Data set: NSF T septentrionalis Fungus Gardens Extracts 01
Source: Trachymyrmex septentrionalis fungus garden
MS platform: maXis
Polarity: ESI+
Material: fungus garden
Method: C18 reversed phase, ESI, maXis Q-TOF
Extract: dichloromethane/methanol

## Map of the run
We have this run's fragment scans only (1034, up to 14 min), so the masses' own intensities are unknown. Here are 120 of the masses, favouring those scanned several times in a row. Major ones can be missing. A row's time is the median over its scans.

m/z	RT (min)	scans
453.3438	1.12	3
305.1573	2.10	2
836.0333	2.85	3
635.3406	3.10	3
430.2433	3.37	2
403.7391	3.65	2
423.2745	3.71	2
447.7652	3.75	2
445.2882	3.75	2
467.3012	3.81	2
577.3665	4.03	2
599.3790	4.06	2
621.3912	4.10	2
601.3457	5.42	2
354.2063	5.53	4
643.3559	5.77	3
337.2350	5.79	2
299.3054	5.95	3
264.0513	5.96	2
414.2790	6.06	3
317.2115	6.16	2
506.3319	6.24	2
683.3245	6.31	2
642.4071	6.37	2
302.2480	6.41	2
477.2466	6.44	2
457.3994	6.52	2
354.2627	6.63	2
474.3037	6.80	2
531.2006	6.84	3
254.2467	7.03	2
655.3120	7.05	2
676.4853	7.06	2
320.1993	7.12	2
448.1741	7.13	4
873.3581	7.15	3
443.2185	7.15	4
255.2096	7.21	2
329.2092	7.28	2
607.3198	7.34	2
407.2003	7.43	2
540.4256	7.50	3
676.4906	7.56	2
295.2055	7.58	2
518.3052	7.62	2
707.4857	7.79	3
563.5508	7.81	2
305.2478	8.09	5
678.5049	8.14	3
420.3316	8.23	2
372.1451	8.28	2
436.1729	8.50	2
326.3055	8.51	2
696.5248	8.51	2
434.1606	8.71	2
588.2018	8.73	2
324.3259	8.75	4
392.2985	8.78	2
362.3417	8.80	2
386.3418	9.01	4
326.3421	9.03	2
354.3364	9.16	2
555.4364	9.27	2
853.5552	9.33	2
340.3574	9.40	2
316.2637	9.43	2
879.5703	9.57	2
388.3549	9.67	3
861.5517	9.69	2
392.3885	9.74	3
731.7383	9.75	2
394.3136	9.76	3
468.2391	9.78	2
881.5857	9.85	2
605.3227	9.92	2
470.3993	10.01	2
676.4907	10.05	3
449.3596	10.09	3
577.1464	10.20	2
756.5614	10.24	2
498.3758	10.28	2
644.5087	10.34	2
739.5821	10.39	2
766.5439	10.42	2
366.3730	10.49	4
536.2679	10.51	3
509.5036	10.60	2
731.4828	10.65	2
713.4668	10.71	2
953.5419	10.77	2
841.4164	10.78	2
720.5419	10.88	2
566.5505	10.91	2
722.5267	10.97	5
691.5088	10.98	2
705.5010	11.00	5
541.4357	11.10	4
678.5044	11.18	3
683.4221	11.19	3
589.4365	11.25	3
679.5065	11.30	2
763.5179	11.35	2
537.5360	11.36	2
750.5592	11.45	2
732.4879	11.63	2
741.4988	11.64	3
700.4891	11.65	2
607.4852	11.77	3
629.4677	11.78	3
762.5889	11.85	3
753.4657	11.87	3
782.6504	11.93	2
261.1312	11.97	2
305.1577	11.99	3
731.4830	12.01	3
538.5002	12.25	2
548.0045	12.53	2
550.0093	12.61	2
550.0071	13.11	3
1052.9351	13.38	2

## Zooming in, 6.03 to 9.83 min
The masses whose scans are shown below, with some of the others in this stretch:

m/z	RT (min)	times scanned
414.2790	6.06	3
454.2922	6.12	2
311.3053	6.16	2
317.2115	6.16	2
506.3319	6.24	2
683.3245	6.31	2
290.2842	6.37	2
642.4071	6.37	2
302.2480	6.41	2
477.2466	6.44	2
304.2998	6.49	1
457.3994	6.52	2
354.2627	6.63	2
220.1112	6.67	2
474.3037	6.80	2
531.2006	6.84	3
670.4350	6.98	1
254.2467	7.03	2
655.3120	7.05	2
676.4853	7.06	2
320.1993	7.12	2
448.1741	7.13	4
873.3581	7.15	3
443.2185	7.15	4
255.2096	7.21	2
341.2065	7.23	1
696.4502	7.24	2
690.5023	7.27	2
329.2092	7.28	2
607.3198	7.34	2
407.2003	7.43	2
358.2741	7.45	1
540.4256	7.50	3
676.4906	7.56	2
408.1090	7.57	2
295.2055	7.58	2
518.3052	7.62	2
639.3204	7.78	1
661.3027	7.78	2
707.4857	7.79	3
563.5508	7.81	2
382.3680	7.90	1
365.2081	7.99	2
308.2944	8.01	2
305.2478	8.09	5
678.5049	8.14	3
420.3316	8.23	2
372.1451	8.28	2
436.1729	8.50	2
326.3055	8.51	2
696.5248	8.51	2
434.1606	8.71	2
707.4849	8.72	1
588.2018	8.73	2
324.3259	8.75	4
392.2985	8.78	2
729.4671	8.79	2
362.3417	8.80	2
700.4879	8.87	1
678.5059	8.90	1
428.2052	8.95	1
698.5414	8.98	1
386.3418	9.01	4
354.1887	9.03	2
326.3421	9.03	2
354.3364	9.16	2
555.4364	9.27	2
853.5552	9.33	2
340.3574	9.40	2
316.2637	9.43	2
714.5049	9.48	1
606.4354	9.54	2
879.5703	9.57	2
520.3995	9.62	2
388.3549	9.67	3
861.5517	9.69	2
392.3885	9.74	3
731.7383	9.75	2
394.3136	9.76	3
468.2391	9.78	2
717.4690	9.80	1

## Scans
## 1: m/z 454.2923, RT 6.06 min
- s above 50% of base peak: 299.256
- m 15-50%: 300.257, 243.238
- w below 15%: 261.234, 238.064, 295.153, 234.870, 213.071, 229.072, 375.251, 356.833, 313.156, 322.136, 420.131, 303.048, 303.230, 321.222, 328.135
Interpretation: Ion formula probably C21H45NO7P+.

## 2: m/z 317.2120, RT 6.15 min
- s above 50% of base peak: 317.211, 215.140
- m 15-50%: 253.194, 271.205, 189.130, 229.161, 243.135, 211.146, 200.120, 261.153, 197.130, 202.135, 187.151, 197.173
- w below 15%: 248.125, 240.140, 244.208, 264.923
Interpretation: Ion formula probably C20H29O3+. Much of the strong signal is not assigned to this ion.

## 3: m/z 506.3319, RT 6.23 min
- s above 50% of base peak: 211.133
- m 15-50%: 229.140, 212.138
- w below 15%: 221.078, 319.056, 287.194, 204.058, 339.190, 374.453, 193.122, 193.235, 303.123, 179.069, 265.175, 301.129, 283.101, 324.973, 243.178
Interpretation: Ion formula probably C25H48NO9+. (p = 0.74).
Assigned peaks: 193.122: C12H17O2+ | 211.133: C12H19O3+

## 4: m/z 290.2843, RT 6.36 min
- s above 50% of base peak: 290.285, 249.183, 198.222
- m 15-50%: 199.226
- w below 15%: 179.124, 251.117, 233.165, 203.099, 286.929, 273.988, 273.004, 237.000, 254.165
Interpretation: Ion formula probably C20H36N+.

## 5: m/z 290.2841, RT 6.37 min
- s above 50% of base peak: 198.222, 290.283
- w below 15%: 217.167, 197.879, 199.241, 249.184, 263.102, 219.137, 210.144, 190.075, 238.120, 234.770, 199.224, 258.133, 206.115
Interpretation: The ion is C20H36N+. (p = 0.92).
Assigned peaks: 198.222: C13H28N+ (loss of C7H8) | 290.283: precursor

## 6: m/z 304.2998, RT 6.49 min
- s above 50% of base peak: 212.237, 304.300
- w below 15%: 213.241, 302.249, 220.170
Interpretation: The ion is C21H38N+. (p = 1.00). Likely class: Benzene and substituted derivatives.
Assigned peaks: 212.237: C14H30N+ (loss of C7H8) | 304.300: precursor

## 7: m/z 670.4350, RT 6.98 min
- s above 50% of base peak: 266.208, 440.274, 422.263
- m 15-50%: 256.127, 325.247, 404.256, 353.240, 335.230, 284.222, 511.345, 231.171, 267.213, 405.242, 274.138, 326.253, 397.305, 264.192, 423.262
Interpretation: Tentatively Stephensiolide I, CCCCCCCCCCCC(=O)NC1C(=O)NC(CO)C(=O)NC(CO)C(=O)NC(C(C)C)C(=O)NC(C(C)CC)C(=O)OC1C or a related isomer (C33H59N5O9, [M+H]+). (p = 0.51). Likely class: Peptidomimetics.
Assigned peaks: 264.192: C11H26N3O4+ | 266.208: C11H28N3O4+ | 284.222: C16H30NO3+ | 353.240: C14H33N4O6+ | 397.305: C22H41N2O4+ | 422.263: C22H36N3O5+ | 423.262: C23H37NO6+• | 440.274: C22H38N3O6+
Candidates for C33H59N5O9 [M+H]+, with the chance of each: 0.27 Stephensiolide I, CCCCCCCCCCCC(=O)NC1C(=O)NC(CO)C(=O)NC(CO)C(=O)NC(C(C)C)C(=O)NC(C(C)CC)C(=O)OC1C | 0.73 none of these

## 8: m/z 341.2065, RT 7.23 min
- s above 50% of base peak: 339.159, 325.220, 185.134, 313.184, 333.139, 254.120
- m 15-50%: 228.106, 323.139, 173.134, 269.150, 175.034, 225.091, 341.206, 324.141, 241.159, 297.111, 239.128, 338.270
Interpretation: Ion formula probably C20H30NaO3+. This scan alone may not settle the call. Much of the strong signal is not assigned to this ion.

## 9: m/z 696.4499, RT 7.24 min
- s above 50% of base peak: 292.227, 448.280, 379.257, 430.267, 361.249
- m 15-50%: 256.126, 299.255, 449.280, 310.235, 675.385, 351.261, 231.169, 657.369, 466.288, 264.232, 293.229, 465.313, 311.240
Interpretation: Likely formula C35H61N5O9 ([M+H]+, ion C35H62N5O9+). (p = 0.96). Likely class: Peptidomimetics.
Assigned peaks: 264.232: C17H30NO+ | 292.227: C18H30NO2+ | 310.235: C13H32N3O5+ | 361.249: C21H33N2O3+ | 448.280: C24H38N3O5+
Candidates for C35H61N5O9 [M+H]+, with the chance of each: 0.16 Stephensiolide J, CCCCCCCCC=CCCCC(=O)NC1C(=O)NC(CO)C(=O)NC(CO)C(=O)NC(C(C)C)C(=O)NC(C(C)CC)C(=O)OC1C | 0.84 none of these

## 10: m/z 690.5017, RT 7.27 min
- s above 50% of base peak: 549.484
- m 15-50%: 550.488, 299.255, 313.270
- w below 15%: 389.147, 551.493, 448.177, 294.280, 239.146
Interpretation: Ion formula probably C33H72NO13+. This spectrum alone may not be enough to confirm it.

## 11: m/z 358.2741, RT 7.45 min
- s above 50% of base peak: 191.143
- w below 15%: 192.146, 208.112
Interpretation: Likely formula C23H32O2 ([M+NH4]+, ion C23H36NO2+). (p = 0.91). Likely class: Benzene and substituted derivatives.
Assigned peaks: 191.143: C13H19O+
Candidates for C23H32O2 [M+NH4]+, with the chance of each: 0.09 CC(C)(C)c1cc(C(C)(C)c2ccc(O)c(C(C)(C)C)c2)ccc1O | 0.04 Cc1cc(O)c(C(C)C)cc1C(C)(C)c1cc(C(C)C)c(O)cc1C | 0.87 none of these

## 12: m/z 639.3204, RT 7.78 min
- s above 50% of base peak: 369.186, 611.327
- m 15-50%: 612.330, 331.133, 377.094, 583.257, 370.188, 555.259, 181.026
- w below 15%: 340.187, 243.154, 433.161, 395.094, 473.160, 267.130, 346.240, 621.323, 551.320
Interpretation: Losses from the precursor: CO to 611.327, C4H8 to 583.257.

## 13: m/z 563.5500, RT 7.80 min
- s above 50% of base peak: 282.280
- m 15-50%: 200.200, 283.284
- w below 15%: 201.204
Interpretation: The ion is C36H71N2O2+. (p = 0.99).
Assigned peaks: 200.200: C12H26NO+ | 282.280: C18H36NO+

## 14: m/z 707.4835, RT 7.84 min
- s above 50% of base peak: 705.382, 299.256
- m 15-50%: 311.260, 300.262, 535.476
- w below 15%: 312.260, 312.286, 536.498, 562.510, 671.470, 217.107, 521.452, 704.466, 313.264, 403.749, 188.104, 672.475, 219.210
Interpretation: Ion formula probably C37H72O10P+.

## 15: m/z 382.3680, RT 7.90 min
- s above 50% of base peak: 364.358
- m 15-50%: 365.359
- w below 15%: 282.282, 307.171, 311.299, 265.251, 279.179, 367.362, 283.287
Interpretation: The ion is C24H48NO2+. (p = 0.94).
Assigned peaks: 364.358: C24H46NO+ (loss of H2O)

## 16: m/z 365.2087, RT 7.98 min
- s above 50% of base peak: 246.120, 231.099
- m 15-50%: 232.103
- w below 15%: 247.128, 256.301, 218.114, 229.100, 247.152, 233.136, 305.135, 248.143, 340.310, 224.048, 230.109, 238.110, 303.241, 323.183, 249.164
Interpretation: Ion formula probably C22H30NaO3+. Another ion of the same compound would help confirm this.

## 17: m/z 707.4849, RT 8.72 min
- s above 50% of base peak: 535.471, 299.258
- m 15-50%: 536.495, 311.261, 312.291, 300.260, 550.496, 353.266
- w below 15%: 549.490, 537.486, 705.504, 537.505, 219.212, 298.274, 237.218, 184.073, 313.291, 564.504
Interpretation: Ion formula probably C37H72O10P+.
Assigned peaks: 299.258: C18H35O3+ | 535.471: C34H63O4+ | 537.486: C34H65O4+

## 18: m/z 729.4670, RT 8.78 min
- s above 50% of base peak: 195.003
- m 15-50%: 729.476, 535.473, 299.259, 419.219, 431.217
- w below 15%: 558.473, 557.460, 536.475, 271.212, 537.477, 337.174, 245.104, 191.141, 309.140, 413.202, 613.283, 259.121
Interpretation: Ion formula probably C37H71NaO10P+.
Assigned peaks: 191.141: C11H20NaO+ | 195.003: C3H9NaO6P+ | 299.259: C18H35O3+ | 337.174: C13H31NaO6P+ | 419.219: C20H36O7P+ | 535.473: C34H63O4+

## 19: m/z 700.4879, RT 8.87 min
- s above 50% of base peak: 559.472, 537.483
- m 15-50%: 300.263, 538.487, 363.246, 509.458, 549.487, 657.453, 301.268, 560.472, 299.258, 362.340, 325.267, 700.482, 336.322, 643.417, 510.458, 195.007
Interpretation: [M+Na]+ of PE 31:0, C36H72NO8P. Another ion of the same compound would help confirm this. (p = 0.92).
Assigned peaks: 299.258: C18H35O3+ | 336.322: C20H43NNaO+ | 537.483: C32H66NaO4+ | 700.482: precursor

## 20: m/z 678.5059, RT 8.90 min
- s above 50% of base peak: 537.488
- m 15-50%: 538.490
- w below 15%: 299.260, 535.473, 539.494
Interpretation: Comes out with scan 19, and the two masses fit one molecule, C36H72NO8P, as [M+Na]+ there and [M+H]+ here. [M+H]+ of PE 31:0, C36H72NO8P (rule-based lipid annotation).
Assigned peaks: 299.260: C21H33N+• | 535.473: C34H63O4+ | 537.488: C34H65O4+

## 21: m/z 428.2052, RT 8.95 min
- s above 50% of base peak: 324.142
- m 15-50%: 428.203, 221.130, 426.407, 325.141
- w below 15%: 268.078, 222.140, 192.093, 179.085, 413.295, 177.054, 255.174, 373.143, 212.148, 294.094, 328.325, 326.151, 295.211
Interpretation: Tentative formulas, best first: C17H35NO9P+, score 0.20.

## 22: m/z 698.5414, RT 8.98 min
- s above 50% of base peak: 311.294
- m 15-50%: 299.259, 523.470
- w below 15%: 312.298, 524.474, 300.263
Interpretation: Tentatively CCCCCCCCCCCCCCCCCC(=O)OCCOCCOCCOCCOCCOCCOCCOCCOCCO or a related isomer (C36H72O11, [M+NH4]+). (p = 0.54).
Assigned peaks: 299.259: C18H35O3+ | 311.294: C20H39O2+ | 523.470: C33H63O4+

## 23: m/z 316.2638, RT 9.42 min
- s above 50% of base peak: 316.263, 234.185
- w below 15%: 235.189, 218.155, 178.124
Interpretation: Likely formula C21H33NO ([M+H]+, ion C21H34NO+). (p = 0.92).
Assigned peaks: 218.155: C14H20NO+ (loss of C7H14) | 234.185: C15H24NO+ (loss of C6H10) | 316.263: precursor
Candidates for C21H33NO [M+H]+, with the chance of each: 0.28 2,6-ditert-butyl-4-(cyclohexyliminomethyl)phenol, CC(C)(C)c1cc(C=NC2CCCCC2)cc(C(C)(C)C)c1O | 0.26 2,4-ditert-butyl-6-(cyclohexyliminomethyl)phenol, CC(C)(C)c1cc(C=NC2CCCCC2)c(O)c(C(C)(C)C)c1 | 0.46 none of these

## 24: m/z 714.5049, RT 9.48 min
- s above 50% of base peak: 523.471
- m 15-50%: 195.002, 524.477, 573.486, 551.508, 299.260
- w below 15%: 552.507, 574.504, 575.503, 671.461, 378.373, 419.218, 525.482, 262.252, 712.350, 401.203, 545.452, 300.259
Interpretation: A weak lead: PE 34:3, C39H72NO8P, [M+H]+. (p = 0.57).
Assigned peaks: 262.252: C18H32N+ | 299.260: C21H33N+• | 378.373: C25H48NO+ | 419.218: C20H36O7P+ | 523.471: C33H63O4+ | 573.486: C37H65O4+ | 575.503: C37H67O4+ | 671.461: C37H68O8P+ (loss of C2H5N)

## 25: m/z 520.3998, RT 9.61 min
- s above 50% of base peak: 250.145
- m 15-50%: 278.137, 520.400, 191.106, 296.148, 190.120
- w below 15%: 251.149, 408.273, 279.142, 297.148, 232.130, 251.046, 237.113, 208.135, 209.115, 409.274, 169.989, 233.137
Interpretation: Ion formula probably C31H54NO5+. This scan alone may not settle the call.

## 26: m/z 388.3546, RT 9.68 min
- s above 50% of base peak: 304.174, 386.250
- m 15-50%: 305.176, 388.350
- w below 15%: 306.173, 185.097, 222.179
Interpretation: The ion is C24H47NNaO+. Another ion of the same compound would help confirm this. Much of the strong signal is not assigned to this ion.

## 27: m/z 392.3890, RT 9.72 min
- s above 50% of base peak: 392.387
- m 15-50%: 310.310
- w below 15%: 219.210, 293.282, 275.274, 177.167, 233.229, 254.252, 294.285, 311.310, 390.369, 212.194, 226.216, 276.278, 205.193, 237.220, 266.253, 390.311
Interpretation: Ion formula probably C26H50NO+. This scan alone may not settle the call.

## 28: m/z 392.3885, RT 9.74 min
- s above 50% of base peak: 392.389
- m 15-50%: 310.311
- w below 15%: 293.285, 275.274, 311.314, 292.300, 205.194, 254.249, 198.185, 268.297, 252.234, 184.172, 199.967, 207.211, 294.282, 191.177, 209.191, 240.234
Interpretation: Likely formula C26H49NO ([M+H]+, ion C26H50NO+). This scan alone may not settle the call. (p = 0.70).
Assigned peaks: 198.185: C12H24NO+ | 205.194: C15H25+ | 207.211: C15H27+ | 275.274: C20H35+ | 292.300: C20H38N+ | 293.285: C20H37O+ (loss of C6H13N) | 310.311: C20H40NO+ (loss of C6H10) | 392.389: precursor
Candidates for C26H49NO [M+H]+, with the chance of each: 0.13 N-octyloctadeca-9,12-dienamide, CCCCCC=CCC=CCCCCCCCC(=O)NCCCCCCCC | 0.87 none of these

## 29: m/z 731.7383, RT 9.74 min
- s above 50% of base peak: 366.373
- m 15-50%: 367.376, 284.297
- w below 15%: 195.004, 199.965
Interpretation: Tentatively N-cyclohexyloctadecanamide, CCCCCCCCCCCCCCCCCC(=O)NC1CCCCC1 or a related isomer (C24H47NO, [2M+H]+). Another ion of the same compound would help confirm this. (p = 0.59).
Assigned peaks: 366.373: C24H48NO+

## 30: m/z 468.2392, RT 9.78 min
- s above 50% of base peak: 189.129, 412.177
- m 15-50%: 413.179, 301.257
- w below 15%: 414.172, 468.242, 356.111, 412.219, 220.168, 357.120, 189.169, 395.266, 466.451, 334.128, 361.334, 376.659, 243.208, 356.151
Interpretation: Ion formula probably C27H34NO6+. This scan alone may not settle the call.

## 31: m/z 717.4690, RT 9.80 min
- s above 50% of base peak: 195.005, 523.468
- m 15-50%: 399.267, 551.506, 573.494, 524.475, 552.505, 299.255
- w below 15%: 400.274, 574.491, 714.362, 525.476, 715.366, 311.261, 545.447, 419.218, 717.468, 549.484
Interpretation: Ion formula probably C36H71NaO10P+.
Assigned peaks: 399.267: C22H40O4P+ | 523.468: C31H64NaO4+ | 549.484: C33H66NaO4+ | 717.468: precursor

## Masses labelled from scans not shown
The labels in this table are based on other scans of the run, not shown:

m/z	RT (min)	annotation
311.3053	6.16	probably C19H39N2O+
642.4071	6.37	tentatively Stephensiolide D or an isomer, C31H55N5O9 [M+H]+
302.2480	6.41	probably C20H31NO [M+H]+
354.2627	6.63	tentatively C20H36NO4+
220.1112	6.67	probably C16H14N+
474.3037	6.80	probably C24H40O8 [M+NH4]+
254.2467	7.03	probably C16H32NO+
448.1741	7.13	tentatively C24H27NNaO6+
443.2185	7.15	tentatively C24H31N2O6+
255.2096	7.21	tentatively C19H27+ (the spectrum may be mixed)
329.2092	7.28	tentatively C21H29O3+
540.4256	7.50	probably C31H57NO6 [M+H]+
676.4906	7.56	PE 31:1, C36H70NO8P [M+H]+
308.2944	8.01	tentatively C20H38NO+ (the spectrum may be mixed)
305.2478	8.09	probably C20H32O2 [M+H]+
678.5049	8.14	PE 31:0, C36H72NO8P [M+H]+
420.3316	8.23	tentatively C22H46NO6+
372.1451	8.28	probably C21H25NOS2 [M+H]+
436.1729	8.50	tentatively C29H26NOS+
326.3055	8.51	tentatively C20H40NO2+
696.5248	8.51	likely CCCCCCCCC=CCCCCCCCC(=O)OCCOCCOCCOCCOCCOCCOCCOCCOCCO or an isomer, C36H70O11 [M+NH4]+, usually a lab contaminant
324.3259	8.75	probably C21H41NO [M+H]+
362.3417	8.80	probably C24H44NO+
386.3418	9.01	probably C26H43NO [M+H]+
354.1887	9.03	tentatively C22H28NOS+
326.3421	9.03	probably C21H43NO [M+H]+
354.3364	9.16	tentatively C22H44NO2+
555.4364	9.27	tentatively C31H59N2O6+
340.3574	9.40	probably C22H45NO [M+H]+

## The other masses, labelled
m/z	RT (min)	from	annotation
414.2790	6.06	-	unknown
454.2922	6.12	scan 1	tentatively C21H45NO7P+
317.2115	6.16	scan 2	tentatively C20H29O3+ (the spectrum may be mixed)
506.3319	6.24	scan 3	tentatively C25H48NO9+
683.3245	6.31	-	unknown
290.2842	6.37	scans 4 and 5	tentatively C20H36N+
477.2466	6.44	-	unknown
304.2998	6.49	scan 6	C21H38N+
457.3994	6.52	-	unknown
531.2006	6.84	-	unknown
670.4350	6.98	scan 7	tentatively Stephensiolide I or an isomer, C33H59N5O9 [M+H]+
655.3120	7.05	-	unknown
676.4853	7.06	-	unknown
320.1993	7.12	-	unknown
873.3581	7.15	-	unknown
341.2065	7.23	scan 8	tentatively C20H30NaO3+ (the spectrum may be mixed)
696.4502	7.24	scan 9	probably C35H61N5O9 [M+H]+
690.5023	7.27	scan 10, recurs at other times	tentatively C33H72NO13+ (perhaps background, or a peak's tail)
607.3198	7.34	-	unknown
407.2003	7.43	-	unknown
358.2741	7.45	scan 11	probably C23H32O2 [M+NH4]+
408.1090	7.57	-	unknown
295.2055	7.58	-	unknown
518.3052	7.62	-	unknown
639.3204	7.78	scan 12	unknown
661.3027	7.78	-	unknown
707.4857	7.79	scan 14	tentatively C37H72O10P+
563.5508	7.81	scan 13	C36H71N2O2+
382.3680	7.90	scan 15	C24H48NO2+
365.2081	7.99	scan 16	tentatively C22H30NaO3+
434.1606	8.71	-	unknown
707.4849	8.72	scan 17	tentatively C37H72O10P+
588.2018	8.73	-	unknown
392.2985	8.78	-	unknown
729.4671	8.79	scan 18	tentatively C37H71NaO10P+
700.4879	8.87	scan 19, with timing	probably [M+Na]+ of the molecule that gives 678.5059 (PE 31:0)
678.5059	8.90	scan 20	PE 31:0, C36H72NO8P [M+H]+
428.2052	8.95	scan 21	unknown
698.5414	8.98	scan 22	tentatively CCCCCCCCCCCCCCCCCC(=O)OCCOCCOCCOCCOCCOCCOCCOCCOCCO or an isomer, C36H72O11 [M+NH4]+, usually a lab contaminant
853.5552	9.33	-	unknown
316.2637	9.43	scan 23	probably C21H33NO [M+H]+
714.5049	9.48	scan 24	tentatively PE 34:3, C39H72NO8P [M+H]+
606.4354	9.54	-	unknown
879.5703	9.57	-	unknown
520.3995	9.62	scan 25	tentatively C31H54NO5+
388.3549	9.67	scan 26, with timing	probably [M+Na]+ of the molecule that gives 731.7383 (tentatively N-cyclohexyloctadecanamide or an isomer), usually a lab contaminant
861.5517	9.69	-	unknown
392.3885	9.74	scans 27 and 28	probably C26H49NO [M+H]+
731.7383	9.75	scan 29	tentatively N-cyclohexyloctadecanamide or an isomer, C24H47NO [2M+H]+, usually a lab contaminant
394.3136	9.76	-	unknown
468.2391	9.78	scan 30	tentatively C27H34NO6+
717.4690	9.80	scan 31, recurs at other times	tentatively C36H71NaO10P+ (perhaps background, or a peak's tail)

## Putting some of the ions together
- At 8.90 min, 2 masses probably come from one molecule, PE 31:0 (C36H72NO8P): 678.5059 [M+H]+ and 700.4879 [M+Na]+.
- At 9.75 min, 2 masses probably come from one molecule, tentatively N-cyclohexyloctadecanamide or an isomer (C24H47NO), usually a lab contaminant: 731.7383 [2M+H]+ and 388.3549 [M+Na]+.